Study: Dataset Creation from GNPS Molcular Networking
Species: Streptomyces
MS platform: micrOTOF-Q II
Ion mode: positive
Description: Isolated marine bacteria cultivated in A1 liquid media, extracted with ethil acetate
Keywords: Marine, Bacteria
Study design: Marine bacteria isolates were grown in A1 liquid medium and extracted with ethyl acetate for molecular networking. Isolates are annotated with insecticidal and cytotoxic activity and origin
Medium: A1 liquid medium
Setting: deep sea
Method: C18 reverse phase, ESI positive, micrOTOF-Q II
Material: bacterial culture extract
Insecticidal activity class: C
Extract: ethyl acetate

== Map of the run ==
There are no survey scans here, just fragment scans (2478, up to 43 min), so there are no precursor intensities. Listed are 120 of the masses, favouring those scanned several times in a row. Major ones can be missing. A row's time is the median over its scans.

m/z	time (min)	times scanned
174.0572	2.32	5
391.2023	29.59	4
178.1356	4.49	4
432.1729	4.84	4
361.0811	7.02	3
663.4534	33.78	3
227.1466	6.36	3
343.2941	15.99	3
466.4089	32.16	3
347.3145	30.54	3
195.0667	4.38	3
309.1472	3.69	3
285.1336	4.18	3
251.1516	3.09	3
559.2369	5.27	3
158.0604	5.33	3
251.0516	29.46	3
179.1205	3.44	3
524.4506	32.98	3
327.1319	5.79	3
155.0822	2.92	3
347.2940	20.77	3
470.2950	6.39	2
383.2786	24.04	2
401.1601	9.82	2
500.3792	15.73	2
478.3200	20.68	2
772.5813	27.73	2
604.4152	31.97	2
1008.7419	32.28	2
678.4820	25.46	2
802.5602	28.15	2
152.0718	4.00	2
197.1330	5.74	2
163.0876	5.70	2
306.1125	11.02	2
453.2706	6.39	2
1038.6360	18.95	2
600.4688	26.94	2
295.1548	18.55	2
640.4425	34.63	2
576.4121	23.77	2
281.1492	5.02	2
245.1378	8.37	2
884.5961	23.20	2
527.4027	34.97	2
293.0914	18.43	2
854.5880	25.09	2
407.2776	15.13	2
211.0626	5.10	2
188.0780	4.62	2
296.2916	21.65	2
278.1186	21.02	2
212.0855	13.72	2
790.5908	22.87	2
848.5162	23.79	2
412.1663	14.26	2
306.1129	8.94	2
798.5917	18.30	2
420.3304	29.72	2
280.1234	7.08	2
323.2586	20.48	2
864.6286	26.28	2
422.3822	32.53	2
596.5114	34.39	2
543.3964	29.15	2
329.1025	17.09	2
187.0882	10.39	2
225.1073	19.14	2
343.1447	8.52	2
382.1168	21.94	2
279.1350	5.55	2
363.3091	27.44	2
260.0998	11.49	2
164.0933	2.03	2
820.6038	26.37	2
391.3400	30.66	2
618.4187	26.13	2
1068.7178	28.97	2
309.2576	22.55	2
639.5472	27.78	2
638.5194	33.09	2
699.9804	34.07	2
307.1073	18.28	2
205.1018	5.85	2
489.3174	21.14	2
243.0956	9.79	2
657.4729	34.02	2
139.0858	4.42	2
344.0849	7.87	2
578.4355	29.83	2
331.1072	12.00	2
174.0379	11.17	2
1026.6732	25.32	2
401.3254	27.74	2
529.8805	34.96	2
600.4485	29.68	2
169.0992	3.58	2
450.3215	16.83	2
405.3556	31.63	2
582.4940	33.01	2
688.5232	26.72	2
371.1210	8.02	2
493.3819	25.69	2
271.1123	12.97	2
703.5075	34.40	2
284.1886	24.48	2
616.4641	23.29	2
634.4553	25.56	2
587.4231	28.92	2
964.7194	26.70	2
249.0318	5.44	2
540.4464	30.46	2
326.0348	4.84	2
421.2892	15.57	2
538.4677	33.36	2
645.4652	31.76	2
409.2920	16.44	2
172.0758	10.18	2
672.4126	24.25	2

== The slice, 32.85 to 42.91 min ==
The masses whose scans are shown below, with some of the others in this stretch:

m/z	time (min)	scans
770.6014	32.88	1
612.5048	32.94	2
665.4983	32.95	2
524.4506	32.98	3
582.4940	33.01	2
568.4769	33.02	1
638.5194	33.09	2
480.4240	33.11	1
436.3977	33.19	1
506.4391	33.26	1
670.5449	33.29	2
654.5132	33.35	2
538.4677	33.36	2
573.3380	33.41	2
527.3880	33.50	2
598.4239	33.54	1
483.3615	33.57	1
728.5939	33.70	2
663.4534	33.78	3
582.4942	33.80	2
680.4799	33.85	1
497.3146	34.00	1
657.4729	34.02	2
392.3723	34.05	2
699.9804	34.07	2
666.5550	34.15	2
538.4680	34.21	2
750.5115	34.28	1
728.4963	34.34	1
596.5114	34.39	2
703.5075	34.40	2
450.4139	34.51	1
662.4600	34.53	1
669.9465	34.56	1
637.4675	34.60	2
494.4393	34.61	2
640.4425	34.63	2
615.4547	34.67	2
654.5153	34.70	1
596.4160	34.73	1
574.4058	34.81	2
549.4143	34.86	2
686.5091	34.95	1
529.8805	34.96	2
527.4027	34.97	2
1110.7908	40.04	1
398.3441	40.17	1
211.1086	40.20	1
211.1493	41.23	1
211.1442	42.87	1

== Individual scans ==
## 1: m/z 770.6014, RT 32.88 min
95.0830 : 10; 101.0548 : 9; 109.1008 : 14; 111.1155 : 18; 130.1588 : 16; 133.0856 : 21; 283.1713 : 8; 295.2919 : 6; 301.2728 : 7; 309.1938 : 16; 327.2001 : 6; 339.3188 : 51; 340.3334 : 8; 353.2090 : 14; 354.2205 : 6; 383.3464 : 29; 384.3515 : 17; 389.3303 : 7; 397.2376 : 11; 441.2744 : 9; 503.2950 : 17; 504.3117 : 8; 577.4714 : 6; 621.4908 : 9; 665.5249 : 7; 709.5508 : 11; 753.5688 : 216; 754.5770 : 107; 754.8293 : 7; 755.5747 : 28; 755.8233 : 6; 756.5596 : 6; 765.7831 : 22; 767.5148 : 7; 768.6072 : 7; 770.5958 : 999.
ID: C40H84NO12+; most likely C40H80O12 as [M+NH4]+. No structure assigned. Confidence 0.71.
Structure candidates for C40H80O12 [M+NH4]+, most likely first:
  CCCCCCCCC=CCCCCCCCCOCCOCCOCCOCCOCCOCCOCCOCCOCCOCCOCCO (in silico), p=15%
  none of these, p=85%
Fragment ions:
  109.1008 C8H13+
  111.1155 C8H15+
  133.0856 C6H13O3+
  353.2090 C23H29O3+
  753.5688 C40H81O12+ (loss of NH3)
  770.5958 C40H84NO12+ precursor

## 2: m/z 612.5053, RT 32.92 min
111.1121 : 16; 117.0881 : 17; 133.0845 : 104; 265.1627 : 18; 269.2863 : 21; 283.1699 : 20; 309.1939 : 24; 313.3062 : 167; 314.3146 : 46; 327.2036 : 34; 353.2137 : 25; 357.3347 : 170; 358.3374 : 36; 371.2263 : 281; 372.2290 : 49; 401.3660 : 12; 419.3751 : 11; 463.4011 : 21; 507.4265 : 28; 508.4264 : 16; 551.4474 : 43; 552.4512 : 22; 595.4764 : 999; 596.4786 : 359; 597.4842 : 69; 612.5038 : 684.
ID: Tentatively CCCCCCCCCCCCCCCCOCCOCCOCCOCCOCCOCCOCCOCCO or a related isomer (C32H66O9, [M+NH4]+). Confidence 0.58. Likely class: Organooxygen compounds.
Fragment ions:
  371.2263 C16H35O9+
  551.4474 C30H63O8+ (loss of C2H7NO)
  595.4764 C32H67O9+ (loss of NH3)
  612.5038 C32H70NO9+ precursor

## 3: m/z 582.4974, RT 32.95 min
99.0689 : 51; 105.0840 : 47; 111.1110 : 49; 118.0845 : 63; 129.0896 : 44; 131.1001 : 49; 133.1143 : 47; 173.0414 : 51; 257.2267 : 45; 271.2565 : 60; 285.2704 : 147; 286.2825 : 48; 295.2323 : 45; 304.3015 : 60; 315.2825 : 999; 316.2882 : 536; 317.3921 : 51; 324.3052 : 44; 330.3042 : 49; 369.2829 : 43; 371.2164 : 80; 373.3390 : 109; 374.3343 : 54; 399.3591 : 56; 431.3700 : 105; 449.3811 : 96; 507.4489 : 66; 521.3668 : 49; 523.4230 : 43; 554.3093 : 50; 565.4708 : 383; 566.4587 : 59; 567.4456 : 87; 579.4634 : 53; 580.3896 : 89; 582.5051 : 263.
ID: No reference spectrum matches. No formula scored well. Neutral losses: NH3 to 565.4708. By mass alone: 118.0845 C5H12NO2+.

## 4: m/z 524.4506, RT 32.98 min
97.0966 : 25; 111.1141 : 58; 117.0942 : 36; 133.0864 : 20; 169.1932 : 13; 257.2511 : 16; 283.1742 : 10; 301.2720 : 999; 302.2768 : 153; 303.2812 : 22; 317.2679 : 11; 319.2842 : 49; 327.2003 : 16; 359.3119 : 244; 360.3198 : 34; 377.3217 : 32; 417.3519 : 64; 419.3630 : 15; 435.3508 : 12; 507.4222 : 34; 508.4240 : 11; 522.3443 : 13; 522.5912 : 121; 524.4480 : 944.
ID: Tentative composition C28H62NO7+. Much of the strong signal is not assigned to this ion.

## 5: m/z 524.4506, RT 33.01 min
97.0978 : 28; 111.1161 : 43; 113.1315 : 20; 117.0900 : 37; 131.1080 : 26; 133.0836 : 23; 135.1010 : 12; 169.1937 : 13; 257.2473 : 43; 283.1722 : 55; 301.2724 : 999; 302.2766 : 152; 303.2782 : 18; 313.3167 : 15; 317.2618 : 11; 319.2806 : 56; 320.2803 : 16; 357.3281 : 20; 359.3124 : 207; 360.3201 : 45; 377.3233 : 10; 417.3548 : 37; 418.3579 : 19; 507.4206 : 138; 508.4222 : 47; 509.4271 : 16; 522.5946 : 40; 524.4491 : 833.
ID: Tentative composition C28H62NO7+. Much of the strong signal is not assigned to this ion.

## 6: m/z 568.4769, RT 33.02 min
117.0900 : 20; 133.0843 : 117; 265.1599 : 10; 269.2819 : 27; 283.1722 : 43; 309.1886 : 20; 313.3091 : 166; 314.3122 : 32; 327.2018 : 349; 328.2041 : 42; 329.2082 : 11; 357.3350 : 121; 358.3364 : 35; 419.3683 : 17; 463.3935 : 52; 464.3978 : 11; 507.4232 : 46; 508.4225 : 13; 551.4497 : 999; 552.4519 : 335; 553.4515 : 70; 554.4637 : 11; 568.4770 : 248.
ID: Tentatively CCCCCCCCCCCCCCCCOCCOCCOCCOCCOCCOCCOCCO or a related isomer (C30H62O8, [M+NH4]+). Confidence 0.52. Likely class: Organooxygen compounds.
Fragment ions:
  283.1722 C12H27O7+
  327.2018 C14H31O8+
  507.4232 C28H59O7+ (loss of C2H7NO)
  551.4497 C30H63O8+ (loss of NH3)
  568.4770 C30H66NO8+ precursor

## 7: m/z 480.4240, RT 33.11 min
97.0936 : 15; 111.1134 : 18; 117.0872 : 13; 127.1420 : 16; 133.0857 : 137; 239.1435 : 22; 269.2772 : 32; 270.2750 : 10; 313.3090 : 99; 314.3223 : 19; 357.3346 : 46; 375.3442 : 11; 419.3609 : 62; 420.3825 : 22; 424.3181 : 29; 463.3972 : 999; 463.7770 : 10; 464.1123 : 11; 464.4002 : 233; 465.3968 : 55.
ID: C26H58NO6+; most likely C26H54O6 as [M+NH4]+. No structure assigned. Confidence 0.97. Likely class: Organooxygen compounds.
Structure candidates for C26H54O6 [M+NH4]+, most likely first:
  2-[2-[2-[2-(2-hexadecoxyethoxy)ethoxy]ethoxy]ethoxy]ethanol, CCCCCCCCCCCCCCCCOCCOCCOCCOCCOCCO, p=46%
  none of these, p=54%
Fragment ions:
  463.3972 C26H55O6+ (loss of NH3)

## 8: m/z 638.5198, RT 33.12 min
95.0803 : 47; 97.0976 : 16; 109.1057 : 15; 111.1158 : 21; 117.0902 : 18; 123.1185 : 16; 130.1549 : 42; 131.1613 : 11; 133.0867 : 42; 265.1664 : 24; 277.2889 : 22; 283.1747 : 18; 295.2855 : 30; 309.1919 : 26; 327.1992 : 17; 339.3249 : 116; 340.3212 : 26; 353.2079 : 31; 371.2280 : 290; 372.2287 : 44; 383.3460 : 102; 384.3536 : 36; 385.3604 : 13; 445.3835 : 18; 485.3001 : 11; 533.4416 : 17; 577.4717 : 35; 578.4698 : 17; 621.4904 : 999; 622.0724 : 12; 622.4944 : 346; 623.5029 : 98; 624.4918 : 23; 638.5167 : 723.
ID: C34H72NO9+; most likely C34H68O9 as [M+NH4]+. No structure assigned. Confidence 0.87.
Structure candidates for C34H68O9 [M+NH4]+, most likely first:
  CCCCCCCCC=CCCCCCCCCOCCOCCOCCOCCOCCOCCOCCOCCO, p=40%
  none of these, p=60%
Fragment ions:
  339.3249 C22H43O2+
  371.2280 C16H35O9+
  621.4904 C34H69O9+ (loss of NH3)
  638.5167 C34H72NO9+ precursor

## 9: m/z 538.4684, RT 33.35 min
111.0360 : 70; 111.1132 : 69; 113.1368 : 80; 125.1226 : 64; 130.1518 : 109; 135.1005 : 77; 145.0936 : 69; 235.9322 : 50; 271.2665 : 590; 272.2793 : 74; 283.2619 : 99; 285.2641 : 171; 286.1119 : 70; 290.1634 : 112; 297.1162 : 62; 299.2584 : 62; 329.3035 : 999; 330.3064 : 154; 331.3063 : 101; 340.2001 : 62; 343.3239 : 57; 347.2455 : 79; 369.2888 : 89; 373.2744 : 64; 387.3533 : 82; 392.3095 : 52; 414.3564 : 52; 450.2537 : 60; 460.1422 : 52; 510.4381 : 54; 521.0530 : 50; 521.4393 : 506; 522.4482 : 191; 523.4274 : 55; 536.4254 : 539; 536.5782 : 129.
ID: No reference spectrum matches. No formula scored well. Neutral losses: NH3 to 521.4393. By mass alone: 135.1005 C6H15O3+.

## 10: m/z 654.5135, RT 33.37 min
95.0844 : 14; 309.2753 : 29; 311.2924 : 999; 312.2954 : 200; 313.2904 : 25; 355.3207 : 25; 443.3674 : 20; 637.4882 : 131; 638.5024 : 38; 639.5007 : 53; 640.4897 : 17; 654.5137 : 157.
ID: Likely CCCCCCCCCCCCCCCCCC(=O)OCCOCCOCCOCCOCCOCCOCCOCCO or a close isomer (C34H68O10, [M+NH4]+). Confidence 0.71. Likely class: Fatty Acyls.
Fragment ions:
  311.2924 C20H39O2+
  637.4882 C34H69O10+ (loss of NH3)
  654.5137 C34H72NO10+ precursor

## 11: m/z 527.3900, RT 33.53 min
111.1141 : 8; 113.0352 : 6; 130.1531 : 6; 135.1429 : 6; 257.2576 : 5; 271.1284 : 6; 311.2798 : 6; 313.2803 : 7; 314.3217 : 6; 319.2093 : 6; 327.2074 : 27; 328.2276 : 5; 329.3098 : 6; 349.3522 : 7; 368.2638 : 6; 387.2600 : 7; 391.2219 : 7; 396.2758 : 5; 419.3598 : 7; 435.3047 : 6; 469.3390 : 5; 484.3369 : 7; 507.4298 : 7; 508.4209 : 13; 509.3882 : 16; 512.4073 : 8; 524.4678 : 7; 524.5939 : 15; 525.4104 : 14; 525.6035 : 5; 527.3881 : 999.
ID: Tentative composition C28H56NaO7+. This ion alone may not settle the call.

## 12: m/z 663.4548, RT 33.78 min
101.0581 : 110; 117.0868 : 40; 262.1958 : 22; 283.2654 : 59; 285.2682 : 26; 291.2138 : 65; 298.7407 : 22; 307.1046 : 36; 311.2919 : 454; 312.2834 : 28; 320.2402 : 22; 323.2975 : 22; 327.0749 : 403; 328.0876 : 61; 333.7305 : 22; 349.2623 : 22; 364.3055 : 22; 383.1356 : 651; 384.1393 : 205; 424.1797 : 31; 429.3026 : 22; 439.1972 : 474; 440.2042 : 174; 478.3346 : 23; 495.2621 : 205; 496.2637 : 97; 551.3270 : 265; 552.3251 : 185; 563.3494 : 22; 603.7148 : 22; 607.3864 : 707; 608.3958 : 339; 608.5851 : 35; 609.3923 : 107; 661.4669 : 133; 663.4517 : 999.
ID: The ion is C42H64O4P+. A better scan would help confirm this.

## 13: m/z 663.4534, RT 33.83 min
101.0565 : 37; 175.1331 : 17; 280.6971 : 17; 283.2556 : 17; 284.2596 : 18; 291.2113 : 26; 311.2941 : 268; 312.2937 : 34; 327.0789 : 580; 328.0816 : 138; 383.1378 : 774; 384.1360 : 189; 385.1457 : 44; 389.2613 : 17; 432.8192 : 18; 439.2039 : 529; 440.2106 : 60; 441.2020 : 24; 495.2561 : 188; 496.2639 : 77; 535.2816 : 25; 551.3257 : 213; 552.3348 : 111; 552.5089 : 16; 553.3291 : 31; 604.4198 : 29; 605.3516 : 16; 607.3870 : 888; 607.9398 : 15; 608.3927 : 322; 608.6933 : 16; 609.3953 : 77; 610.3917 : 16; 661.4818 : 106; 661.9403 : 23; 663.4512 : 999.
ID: [M+H]+ of C42H63O4P, probably Tris(2,4-di-tert-butylphenyl)phosphate, CC(C)(C)c1ccc(OP(=O)(Oc2ccc(C(C)(C)C)cc2C(C)(C)C)Oc2ccc(C(C)(C)C)cc2C(C)(C)C)c(C(C)(C)C)c1. Confidence 0.74. Likely class: Organic phosphoric acids and derivatives.
Structure candidates for C42H63O4P [M+H]+, most likely first:
  Tris(2,4-di-tert-butylphenyl)phosphate, CC(C)(C)c1ccc(OP(=O)(Oc2ccc(C(C)(C)C)cc2C(C)(C)C)Oc2ccc(C(C)(C)C)cc2C(C)(C)C)c(C(C)(C)C)c1, p=74%
  none of these, p=26%
Fragment ions:
  383.1378 C22H24O4P+
  439.2039 C26H32O4P+
  551.3257 C34H48O4P+
  552.3348 C34H49O4P+•
  607.3870 C38H56O4P+ (loss of C4H8)
  663.4512 C42H64O4P+ precursor

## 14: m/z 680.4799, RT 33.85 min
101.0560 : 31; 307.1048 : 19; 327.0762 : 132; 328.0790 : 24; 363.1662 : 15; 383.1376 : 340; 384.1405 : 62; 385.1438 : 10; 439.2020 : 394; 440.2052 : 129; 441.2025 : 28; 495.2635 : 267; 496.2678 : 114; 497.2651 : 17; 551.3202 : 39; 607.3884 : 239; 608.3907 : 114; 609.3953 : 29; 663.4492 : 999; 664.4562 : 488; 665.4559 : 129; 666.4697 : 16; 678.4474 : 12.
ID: Elutes with scan 13, and the two masses fit one molecule, C42H63O4P, as [M+H]+ there and [M+NH4]+ here. Tentatively Tris(2,4-di-tert-butylphenyl)phosphate, CC(C)(C)c1ccc(OP(=O)(Oc2ccc(C(C)(C)C)cc2C(C)(C)C)Oc2ccc(C(C)(C)C)cc2C(C)(C)C)c(C(C)(C)C)c1 (C42H63O4P, [M+NH4]+). Confidence 0.63.
Structure candidates for C42H63O4P [M+NH4]+, most likely first:
  Tris(2,4-di-tert-butylphenyl)phosphate, CC(C)(C)c1ccc(OP(=O)(Oc2ccc(C(C)(C)C)cc2C(C)(C)C)Oc2ccc(C(C)(C)C)cc2C(C)(C)C)c(C(C)(C)C)c1, p=63%
  none of these, p=37%
Fragment ions:
  327.0762 C18H16O4P+
  383.1376 C22H24O4P+
  439.2020 C26H32O4P+
  495.2635 C30H40O4P+
  607.3884 C38H56O4P+ (loss of C4H11N)
  663.4492 C42H64O4P+ (loss of NH3)
  664.4562 C42H65O4P+•
  665.4559 C41H64NO4P+•

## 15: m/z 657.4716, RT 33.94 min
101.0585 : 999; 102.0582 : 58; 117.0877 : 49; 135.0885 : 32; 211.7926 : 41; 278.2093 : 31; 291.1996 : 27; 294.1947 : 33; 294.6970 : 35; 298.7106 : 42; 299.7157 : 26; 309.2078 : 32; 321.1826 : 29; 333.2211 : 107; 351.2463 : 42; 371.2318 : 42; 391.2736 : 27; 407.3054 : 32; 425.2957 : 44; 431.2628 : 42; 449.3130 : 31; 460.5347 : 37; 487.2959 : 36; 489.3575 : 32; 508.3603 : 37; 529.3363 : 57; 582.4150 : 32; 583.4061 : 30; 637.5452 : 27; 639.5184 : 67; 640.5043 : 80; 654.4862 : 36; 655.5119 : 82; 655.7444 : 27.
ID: Tentative composition C40H65O7+. Confidence 0.60.
Fragment ions:
  101.0585 C5H9O2+
  333.2211 C24H29O+

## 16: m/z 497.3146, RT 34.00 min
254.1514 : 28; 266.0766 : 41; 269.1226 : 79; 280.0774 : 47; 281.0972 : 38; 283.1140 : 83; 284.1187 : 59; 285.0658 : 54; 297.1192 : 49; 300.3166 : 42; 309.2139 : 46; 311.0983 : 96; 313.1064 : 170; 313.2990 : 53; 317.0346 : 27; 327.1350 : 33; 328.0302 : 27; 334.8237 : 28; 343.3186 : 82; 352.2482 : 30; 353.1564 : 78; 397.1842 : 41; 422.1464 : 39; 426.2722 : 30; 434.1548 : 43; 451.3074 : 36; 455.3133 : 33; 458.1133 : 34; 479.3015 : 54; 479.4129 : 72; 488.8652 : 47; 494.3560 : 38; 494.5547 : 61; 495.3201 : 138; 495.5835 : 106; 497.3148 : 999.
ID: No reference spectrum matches. No formula scored well. Neutral losses: H2O to 479.3015, CH2O2 to 451.3074.

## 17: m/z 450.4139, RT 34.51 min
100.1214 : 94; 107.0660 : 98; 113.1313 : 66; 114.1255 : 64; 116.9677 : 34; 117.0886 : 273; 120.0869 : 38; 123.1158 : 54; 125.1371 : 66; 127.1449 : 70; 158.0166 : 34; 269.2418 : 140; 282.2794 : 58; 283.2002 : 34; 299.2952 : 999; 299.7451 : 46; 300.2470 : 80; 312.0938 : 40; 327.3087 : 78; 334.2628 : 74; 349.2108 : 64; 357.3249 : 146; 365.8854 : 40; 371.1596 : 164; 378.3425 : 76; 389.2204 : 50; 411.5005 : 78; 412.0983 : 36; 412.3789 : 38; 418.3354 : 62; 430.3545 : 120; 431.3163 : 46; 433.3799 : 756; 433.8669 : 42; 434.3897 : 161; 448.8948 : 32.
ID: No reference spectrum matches. No formula scored well. By mass alone: 123.1158 C9H15+, 113.1313 C8H17+.

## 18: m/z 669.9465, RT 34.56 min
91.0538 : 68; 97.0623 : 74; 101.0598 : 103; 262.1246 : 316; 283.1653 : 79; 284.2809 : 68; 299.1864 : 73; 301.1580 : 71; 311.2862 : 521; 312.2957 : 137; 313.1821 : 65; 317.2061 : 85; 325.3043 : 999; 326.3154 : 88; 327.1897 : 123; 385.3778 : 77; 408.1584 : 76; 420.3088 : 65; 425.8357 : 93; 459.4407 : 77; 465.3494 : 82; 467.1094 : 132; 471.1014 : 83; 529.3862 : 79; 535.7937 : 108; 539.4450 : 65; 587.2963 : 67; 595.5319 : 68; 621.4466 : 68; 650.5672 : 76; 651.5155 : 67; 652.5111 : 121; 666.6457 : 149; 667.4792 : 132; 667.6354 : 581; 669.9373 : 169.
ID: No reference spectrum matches. No formula scored well. By mass alone: 101.0598 C5H9O2+, 91.0538 C7H7+.

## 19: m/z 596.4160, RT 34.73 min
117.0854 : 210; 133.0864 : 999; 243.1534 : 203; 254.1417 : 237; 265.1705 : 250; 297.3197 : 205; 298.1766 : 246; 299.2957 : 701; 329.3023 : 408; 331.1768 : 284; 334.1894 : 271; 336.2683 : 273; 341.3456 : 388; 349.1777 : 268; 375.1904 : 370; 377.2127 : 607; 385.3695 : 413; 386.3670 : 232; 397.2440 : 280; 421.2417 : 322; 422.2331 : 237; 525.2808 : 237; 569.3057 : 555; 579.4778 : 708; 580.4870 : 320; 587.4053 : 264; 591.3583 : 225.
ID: Tentative composition C33H58NO8+.

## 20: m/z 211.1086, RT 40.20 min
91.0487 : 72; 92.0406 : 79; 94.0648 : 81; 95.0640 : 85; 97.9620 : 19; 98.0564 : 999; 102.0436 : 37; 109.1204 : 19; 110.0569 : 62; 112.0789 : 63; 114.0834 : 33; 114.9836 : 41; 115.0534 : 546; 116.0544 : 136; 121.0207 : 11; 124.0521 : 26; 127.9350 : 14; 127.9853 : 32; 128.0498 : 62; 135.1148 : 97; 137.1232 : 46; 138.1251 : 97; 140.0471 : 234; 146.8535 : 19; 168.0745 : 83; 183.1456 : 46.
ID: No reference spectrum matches. No formula scored well. By mass alone: 115.0534 C9H7+, 94.0648 C6H8N+.

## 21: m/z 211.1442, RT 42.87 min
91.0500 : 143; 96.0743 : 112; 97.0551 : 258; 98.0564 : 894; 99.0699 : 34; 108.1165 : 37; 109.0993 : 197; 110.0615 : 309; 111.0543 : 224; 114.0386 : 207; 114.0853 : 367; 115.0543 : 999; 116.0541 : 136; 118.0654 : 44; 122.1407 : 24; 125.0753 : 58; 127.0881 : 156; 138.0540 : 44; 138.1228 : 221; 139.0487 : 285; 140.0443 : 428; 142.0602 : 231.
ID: Tentative composition C11H19N2O2+. Much of the strong signal is not assigned to this ion.

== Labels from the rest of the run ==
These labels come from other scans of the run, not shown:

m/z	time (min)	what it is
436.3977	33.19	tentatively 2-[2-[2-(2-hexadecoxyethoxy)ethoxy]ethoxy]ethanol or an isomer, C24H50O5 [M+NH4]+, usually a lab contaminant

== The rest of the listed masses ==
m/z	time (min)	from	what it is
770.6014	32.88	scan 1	probably C40H80O12 [M+NH4]+
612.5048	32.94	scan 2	tentatively CCCCCCCCCCCCCCCCOCCOCCOCCOCCOCCOCCOCCOCCO or an isomer, C32H66O9 [M+NH4]+, usually a lab contaminant
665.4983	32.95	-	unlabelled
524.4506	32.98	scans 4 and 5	tentatively C28H62NO7+ (the spectrum may be mixed), in a PEG-type series, so probably a contaminant
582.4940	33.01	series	likely a PEG-type polymer or detergent, in a series 44.026 Da apart in neutral mass
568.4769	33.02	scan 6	tentatively CCCCCCCCCCCCCCCCOCCOCCOCCOCCOCCOCCOCCO or an isomer, C30H62O8 [M+NH4]+, usually a lab contaminant
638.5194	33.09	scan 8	probably C34H68O9 [M+NH4]+
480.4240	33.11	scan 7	probably C26H54O6 [M+NH4]+, in a PEG-type series, so probably a contaminant
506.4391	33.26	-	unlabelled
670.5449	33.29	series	likely a PEG-type polymer or detergent, in a series 44.026 Da apart in neutral mass
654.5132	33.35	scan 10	likely CCCCCCCCCCCCCCCCCC(=O)OCCOCCOCCOCCOCCOCCOCCOCCO or an isomer, C34H68O10 [M+NH4]+, usually a lab contaminant
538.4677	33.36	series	likely a PEG-type polymer or detergent, in a series 44.026 Da apart in neutral mass
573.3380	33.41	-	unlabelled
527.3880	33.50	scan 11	tentatively C28H56NaO7+
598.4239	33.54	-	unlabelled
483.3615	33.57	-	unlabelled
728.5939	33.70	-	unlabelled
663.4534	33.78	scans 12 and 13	likely Tris(2,4-di-tert-butylphenyl)phosphate, C42H63O4P [M+H]+, usually a lab contaminant
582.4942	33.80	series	likely a PEG-type polymer or detergent, in a series 44.026 Da apart in neutral mass
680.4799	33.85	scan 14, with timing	probably [M+NH4]+ of the molecule that gives 663.4534 (likely Tris(2,4-di-tert-butylphenyl)phosphate), usually a lab contaminant
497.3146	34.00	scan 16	unlabelled
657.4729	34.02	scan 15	tentatively C40H65O7+
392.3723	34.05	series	likely a PEG-type polymer or detergent, in a series 44.026 Da apart in neutral mass
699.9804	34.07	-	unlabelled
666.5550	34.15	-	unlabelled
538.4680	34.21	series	likely a PEG-type polymer or detergent, in a series 44.026 Da apart in neutral mass
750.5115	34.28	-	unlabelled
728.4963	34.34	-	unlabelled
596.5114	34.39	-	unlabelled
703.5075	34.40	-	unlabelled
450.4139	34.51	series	likely a PEG-type polymer or detergent, in a series 44.026 Da apart in neutral mass
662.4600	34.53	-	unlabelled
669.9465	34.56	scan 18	unlabelled
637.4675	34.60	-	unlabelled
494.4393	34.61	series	likely a PEG-type polymer or detergent, in a series 44.026 Da apart in neutral mass
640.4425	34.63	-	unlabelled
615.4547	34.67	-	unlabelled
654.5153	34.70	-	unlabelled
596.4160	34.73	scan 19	tentatively C33H58NO8+
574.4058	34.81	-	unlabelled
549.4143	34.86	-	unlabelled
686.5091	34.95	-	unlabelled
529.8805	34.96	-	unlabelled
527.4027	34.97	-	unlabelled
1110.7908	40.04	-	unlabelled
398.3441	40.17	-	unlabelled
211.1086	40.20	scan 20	unlabelled
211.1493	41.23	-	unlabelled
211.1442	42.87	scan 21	tentatively C11H19N2O2+ (the spectrum may be mixed)

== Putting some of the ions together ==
- At 33.78 min, 2 masses probably come from one molecule, likely Tris(2,4-di-tert-butylphenyl)phosphate (C42H63O4P), usually a lab contaminant: 663.4534 [M+H]+ and 680.4799 [M+NH4]+.